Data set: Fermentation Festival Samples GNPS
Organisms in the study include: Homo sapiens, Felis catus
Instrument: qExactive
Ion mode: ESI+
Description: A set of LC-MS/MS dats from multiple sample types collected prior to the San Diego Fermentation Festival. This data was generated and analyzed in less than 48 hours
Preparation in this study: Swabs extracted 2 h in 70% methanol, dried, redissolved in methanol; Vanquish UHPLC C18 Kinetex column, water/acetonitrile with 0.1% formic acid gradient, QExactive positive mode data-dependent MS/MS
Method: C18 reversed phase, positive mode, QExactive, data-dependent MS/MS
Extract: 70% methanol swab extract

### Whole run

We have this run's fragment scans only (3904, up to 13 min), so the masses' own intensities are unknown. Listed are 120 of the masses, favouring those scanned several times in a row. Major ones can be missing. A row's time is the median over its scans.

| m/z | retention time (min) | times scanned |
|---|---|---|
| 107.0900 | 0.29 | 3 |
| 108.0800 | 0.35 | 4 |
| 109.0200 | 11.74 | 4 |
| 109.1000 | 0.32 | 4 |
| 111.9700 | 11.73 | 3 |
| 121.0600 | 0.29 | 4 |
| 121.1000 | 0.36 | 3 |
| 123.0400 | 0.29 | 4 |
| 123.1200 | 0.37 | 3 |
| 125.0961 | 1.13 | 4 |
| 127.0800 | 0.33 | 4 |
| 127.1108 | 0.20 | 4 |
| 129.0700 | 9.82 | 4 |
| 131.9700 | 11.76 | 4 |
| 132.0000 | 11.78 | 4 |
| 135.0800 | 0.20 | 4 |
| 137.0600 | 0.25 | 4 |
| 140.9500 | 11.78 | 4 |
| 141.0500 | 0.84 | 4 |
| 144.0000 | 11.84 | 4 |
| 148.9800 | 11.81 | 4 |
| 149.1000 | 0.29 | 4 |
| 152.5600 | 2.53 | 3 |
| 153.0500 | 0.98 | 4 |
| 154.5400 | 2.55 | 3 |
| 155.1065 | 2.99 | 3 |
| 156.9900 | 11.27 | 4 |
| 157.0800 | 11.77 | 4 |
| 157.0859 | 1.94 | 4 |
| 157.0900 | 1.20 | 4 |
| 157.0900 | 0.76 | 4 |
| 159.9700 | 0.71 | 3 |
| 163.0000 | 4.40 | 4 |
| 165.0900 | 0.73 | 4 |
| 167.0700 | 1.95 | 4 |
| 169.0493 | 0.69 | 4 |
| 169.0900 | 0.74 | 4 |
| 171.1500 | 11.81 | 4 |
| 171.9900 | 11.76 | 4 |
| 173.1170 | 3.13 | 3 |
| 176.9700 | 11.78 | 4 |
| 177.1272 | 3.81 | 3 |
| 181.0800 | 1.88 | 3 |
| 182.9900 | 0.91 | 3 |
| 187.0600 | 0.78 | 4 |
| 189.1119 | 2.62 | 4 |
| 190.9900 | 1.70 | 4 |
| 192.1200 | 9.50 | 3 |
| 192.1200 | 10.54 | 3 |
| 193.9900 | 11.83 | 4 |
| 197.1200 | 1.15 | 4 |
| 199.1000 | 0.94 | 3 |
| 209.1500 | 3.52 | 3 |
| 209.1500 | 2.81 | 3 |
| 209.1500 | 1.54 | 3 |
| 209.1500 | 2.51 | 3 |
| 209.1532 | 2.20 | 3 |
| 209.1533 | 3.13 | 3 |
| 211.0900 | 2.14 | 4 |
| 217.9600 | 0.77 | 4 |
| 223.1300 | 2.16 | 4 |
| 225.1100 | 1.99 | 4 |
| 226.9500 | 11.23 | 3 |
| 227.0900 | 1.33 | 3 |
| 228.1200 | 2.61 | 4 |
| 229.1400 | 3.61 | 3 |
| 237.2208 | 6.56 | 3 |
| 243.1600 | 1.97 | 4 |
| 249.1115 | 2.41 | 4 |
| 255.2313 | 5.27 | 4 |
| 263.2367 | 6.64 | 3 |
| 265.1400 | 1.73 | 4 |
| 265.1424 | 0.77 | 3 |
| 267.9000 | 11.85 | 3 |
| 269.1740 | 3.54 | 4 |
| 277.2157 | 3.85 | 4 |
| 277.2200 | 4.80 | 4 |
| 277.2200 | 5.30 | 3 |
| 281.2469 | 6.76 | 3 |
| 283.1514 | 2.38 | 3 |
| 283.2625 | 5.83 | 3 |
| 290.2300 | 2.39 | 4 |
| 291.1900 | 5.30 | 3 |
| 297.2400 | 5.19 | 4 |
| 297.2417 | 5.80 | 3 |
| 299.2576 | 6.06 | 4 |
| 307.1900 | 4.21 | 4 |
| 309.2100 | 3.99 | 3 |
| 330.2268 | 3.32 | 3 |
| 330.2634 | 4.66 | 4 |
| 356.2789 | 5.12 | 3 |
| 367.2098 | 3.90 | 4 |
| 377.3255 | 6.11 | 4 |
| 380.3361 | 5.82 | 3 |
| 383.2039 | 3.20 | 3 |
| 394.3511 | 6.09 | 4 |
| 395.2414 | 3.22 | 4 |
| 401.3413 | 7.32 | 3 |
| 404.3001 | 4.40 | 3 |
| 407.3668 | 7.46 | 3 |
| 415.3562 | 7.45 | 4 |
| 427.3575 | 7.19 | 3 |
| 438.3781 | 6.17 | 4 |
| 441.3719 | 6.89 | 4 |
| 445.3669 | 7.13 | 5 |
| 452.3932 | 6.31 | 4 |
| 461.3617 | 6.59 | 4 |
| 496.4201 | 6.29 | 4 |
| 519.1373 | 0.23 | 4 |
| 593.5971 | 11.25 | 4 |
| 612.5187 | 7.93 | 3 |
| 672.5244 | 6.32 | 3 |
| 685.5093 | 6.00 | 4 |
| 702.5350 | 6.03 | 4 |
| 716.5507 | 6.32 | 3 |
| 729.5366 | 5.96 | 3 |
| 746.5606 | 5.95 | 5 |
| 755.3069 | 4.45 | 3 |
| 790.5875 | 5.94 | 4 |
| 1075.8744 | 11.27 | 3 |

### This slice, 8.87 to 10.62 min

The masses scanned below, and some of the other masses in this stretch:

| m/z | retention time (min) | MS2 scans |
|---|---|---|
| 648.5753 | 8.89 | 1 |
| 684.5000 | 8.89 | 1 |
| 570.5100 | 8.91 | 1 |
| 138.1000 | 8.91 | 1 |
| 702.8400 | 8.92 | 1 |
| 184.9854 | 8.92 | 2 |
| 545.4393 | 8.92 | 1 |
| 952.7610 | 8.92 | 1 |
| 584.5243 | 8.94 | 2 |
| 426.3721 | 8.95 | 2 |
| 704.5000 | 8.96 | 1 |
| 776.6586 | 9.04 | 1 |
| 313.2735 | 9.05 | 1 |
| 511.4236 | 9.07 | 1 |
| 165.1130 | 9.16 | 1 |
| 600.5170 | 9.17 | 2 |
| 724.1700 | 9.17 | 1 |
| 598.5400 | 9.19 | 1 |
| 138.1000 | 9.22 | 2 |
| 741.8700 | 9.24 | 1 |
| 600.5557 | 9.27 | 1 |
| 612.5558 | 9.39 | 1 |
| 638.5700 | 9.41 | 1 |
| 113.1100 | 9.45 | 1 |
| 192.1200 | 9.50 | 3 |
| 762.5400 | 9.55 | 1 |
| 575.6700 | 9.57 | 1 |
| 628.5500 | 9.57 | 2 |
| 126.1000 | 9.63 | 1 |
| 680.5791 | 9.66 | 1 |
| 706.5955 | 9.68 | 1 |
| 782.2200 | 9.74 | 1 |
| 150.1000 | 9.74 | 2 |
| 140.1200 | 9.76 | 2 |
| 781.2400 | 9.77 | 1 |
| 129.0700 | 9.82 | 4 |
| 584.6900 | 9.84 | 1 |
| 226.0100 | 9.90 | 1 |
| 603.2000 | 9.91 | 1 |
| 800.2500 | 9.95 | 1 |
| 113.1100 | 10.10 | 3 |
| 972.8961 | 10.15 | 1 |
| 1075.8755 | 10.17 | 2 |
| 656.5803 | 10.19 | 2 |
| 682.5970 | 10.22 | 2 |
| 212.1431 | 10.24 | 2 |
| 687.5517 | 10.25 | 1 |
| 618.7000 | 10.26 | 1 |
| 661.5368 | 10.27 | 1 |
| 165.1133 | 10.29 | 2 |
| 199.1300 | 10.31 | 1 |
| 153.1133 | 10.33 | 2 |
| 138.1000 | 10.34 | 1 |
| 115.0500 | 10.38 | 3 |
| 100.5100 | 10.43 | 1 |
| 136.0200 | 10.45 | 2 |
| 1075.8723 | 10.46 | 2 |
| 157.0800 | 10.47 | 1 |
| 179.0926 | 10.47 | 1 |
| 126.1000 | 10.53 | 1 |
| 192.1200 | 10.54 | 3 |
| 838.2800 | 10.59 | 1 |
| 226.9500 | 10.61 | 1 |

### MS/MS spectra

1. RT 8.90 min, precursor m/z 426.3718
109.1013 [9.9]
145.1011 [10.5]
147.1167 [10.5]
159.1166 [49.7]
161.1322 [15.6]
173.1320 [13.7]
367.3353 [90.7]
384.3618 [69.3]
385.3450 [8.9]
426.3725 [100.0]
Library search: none. Formula: undetermined. Fragments with one fitting formula: 173.1320 C13H17+, 161.1322 C12H17+, 159.1166 C12H15+, 147.1167 C11H15+, 145.1011 C11H13+.

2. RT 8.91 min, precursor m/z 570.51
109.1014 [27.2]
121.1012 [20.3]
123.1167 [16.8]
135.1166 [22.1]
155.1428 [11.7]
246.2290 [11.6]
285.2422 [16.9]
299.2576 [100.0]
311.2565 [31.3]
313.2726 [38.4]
Assigned ions: 313.2726 C19H37O3+, 311.2565 C19H35O3+, 299.2576 C18H35O3+, 109.1014 C8H13+. Level 3: DG 31:1 | C34H64O5 | [M+NH4]+.

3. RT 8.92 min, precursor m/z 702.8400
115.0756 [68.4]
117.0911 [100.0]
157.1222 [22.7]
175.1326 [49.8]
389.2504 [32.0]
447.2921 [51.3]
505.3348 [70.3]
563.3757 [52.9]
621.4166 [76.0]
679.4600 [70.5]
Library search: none. Formula: undetermined. Fragments with one fitting formula: 157.1222 C9H17O2+, 117.0911 C6H13O2+, 115.0756 C6H11O2+.

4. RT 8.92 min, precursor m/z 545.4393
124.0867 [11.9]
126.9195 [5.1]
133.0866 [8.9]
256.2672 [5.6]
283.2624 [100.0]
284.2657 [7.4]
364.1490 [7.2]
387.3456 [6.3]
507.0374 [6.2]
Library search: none. Formula: undetermined. Fragments with one fitting formula: 124.0867 C6H10N3+.

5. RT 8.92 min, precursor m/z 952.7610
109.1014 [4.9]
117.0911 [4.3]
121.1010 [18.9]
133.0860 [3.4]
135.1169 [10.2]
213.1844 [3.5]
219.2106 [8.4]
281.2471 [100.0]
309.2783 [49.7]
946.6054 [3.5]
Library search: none. Formula: undetermined. Fragments with one fitting formula: 135.1169 C10H15+.

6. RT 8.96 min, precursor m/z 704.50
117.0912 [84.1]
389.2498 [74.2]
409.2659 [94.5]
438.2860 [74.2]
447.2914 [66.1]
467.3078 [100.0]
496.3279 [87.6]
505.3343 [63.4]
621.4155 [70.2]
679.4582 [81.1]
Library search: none. Formula: undetermined. Fragments with one fitting formula: 117.0912 C6H13O2+.

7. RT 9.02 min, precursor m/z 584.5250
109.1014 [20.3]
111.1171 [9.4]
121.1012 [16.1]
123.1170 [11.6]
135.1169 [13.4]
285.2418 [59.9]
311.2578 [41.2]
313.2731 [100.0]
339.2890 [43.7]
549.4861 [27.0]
Assigned ions: 339.2890 C21H39O3+, 313.2731 C19H37O3+, 285.2418 C17H33O3+. Lipid: DG 32:1 (C35H66O5, [M+NH4]+).

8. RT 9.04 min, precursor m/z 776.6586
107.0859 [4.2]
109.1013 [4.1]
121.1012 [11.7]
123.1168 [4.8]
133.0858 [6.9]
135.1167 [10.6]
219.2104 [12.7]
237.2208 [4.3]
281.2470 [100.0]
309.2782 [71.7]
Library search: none. Formula: undetermined. Fragments with one fitting formula: 135.1167 C10H15+, 133.0858 C6H13O3+.

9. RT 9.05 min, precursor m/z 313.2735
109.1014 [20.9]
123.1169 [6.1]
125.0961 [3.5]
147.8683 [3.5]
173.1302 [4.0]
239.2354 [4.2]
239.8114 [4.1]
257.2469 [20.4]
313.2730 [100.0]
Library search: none. Formula: undetermined. Fragments with one fitting formula: 125.0961 C8H13O+, 123.1169 C9H15+, 109.1014 C8H13+.

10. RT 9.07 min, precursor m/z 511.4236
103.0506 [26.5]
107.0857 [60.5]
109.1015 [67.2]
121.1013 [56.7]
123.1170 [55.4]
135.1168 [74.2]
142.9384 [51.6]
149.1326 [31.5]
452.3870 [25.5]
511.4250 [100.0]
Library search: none. Formula: undetermined. Fragments with one fitting formula: 149.1326 C11H17+, 135.1168 C10H15+, 123.1170 C9H15+, 109.1015 C8H13+, 107.0857 C8H11+.

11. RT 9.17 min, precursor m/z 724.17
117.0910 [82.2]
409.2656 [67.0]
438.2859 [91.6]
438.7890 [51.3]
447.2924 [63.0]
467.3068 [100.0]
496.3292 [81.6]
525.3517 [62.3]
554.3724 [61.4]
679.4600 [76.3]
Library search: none. Formula: undetermined. Fragments with one fitting formula: 117.0910 C6H13O2+.

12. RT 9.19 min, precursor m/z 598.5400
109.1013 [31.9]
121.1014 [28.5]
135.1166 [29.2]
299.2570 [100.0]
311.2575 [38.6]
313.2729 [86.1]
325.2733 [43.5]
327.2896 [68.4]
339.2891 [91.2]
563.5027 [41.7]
[M+NH4]+ of DG 33:1, C36H68O5 (rule-based lipid annotation).

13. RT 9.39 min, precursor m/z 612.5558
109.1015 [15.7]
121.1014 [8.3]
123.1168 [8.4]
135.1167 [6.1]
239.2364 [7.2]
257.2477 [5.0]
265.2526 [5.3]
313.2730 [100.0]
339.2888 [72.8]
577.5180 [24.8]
Level 3: DG 16:0_18:1 | C37H70O5 | [M+NH4]+.

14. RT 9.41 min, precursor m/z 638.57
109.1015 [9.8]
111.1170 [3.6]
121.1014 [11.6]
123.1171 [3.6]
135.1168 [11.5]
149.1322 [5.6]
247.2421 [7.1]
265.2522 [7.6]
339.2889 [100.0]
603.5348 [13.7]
Fragments are those of a diacylglycerol. Mass fits DG 18:1_18:1, C39H72O5, as [M+NH4]+.

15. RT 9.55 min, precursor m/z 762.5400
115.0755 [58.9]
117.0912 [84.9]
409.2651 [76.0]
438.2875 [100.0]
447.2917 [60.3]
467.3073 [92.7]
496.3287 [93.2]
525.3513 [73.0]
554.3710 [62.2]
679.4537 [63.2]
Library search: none. Formula: undetermined. Fragments with one fitting formula: 117.0912 C6H13O2+, 115.0755 C6H11O2+.

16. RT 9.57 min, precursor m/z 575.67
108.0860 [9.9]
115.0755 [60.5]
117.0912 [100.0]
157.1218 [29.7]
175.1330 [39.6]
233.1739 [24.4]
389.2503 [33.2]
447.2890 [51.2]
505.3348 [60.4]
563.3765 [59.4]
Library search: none. Formula: undetermined. Fragments with one fitting formula: 117.0912 C6H13O2+, 115.0755 C6H11O2+.

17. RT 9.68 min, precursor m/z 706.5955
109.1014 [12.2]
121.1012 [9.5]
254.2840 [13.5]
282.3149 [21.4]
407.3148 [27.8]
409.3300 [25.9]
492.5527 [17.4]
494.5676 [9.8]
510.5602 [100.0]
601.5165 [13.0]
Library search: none. Formula: undetermined. Fragments with one fitting formula: 109.1014 C8H13+.

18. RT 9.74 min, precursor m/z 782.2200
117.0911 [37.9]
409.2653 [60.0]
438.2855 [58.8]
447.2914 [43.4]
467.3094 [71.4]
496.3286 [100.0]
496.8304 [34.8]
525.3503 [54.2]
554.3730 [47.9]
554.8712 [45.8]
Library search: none. Formula: undetermined. Fragments with one fitting formula: 117.0911 C6H13O2+.

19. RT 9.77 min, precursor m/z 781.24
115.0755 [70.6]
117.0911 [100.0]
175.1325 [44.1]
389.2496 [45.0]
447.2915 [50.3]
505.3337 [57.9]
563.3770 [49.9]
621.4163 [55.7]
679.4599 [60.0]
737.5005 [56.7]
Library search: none. Formula: undetermined. Fragments with one fitting formula: 117.0911 C6H13O2+, 115.0755 C6H11O2+.

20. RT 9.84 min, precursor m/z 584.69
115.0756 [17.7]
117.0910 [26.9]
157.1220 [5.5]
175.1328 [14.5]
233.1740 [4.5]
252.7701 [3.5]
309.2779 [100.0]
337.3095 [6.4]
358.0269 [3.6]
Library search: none. Formula: undetermined. Fragments with one fitting formula: 157.1220 C9H17O2+, 117.0910 C6H13O2+, 115.0756 C6H11O2+.

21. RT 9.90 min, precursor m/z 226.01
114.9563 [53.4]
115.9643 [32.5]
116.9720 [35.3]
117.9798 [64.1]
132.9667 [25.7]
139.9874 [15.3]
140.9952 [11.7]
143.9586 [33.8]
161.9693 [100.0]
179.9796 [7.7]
Reads as inorganic or metal-containing ion. Confidence 0.80.

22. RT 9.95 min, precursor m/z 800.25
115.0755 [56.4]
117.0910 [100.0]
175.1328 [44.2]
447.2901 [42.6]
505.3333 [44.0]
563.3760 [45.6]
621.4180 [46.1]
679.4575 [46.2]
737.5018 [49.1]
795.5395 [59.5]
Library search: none. Formula: undetermined. Fragments with one fitting formula: 117.0910 C6H13O2+, 115.0755 C6H11O2+.

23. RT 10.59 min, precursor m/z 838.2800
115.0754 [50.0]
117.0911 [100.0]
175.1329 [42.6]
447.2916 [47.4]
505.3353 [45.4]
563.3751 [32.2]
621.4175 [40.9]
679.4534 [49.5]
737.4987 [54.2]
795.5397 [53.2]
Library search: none. Formula: undetermined. Fragments with one fitting formula: 117.0911 C6H13O2+, 115.0754 C6H11O2+.

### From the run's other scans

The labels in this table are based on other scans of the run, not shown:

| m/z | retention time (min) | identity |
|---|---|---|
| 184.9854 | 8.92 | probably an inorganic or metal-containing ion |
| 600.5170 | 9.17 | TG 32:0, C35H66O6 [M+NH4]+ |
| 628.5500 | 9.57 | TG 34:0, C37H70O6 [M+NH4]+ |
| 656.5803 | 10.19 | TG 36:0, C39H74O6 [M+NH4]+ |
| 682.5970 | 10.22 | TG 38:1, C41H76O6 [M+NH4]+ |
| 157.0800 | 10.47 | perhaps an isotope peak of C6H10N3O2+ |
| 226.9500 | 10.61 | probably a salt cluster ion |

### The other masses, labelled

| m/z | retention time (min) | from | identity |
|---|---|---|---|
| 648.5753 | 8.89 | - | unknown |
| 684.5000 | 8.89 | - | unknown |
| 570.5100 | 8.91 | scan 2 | DG 31:1, C34H64O5 [M+NH4]+ |
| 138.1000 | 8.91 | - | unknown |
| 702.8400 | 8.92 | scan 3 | unknown |
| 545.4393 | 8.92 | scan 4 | unknown |
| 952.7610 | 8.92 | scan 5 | unknown |
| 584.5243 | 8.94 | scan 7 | DG 32:1, C35H66O5 [M+NH4]+ |
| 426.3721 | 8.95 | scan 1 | unknown |
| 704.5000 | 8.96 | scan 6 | unknown |
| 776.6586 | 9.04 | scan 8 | unknown |
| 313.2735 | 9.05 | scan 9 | unknown |
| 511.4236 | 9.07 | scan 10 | unknown |
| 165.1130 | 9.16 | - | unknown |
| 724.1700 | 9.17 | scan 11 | unknown |
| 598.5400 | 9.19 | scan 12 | DG 33:1, C36H68O5 [M+NH4]+ |
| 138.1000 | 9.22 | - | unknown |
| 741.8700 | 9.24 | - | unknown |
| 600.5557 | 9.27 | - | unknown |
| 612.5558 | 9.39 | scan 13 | DG 16:0_18:1, C37H70O5 [M+NH4]+ |
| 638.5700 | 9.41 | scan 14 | DG 18:1_18:1, C39H72O5 [M+NH4]+ |
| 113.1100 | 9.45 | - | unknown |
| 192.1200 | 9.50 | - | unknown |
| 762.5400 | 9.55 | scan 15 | unknown |
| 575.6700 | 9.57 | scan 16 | unknown |
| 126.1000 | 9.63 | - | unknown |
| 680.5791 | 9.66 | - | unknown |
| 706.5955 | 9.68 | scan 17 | unknown |
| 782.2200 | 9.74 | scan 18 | unknown |
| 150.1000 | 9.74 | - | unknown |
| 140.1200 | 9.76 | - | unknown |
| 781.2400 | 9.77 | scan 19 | unknown |
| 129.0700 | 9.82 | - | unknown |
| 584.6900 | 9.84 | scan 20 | unknown |
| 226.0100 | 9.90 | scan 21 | probably an inorganic or metal-containing ion |
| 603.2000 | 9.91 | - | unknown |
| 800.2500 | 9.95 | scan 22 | unknown |
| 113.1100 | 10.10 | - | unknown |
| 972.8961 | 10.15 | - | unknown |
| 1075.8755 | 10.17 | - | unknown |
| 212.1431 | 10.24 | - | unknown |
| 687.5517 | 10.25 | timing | probably [M+Na]+ of the molecule that gives 682.5970 (TG 38:1) |
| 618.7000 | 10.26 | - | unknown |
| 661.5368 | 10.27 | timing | probably [M+Na]+ of the molecule that gives 656.5803 (TG 36:0) |
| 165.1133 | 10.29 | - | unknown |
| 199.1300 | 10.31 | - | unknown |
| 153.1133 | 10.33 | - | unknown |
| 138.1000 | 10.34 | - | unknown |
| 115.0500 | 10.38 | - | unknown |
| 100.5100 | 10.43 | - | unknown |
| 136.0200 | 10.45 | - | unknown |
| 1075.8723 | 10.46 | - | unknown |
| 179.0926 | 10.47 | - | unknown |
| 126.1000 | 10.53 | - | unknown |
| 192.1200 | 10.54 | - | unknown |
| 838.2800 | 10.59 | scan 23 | unknown |

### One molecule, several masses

- At 10.19 min, 2 masses probably come from one molecule, TG 36:0 (C39H74O6): 656.5803 [M+NH4]+ and 661.5368 [M+Na]+.
- At 10.22 min, 2 masses probably come from one molecule, TG 38:1 (C41H76O6): 682.5970 [M+NH4]+ and 687.5517 [M+Na]+.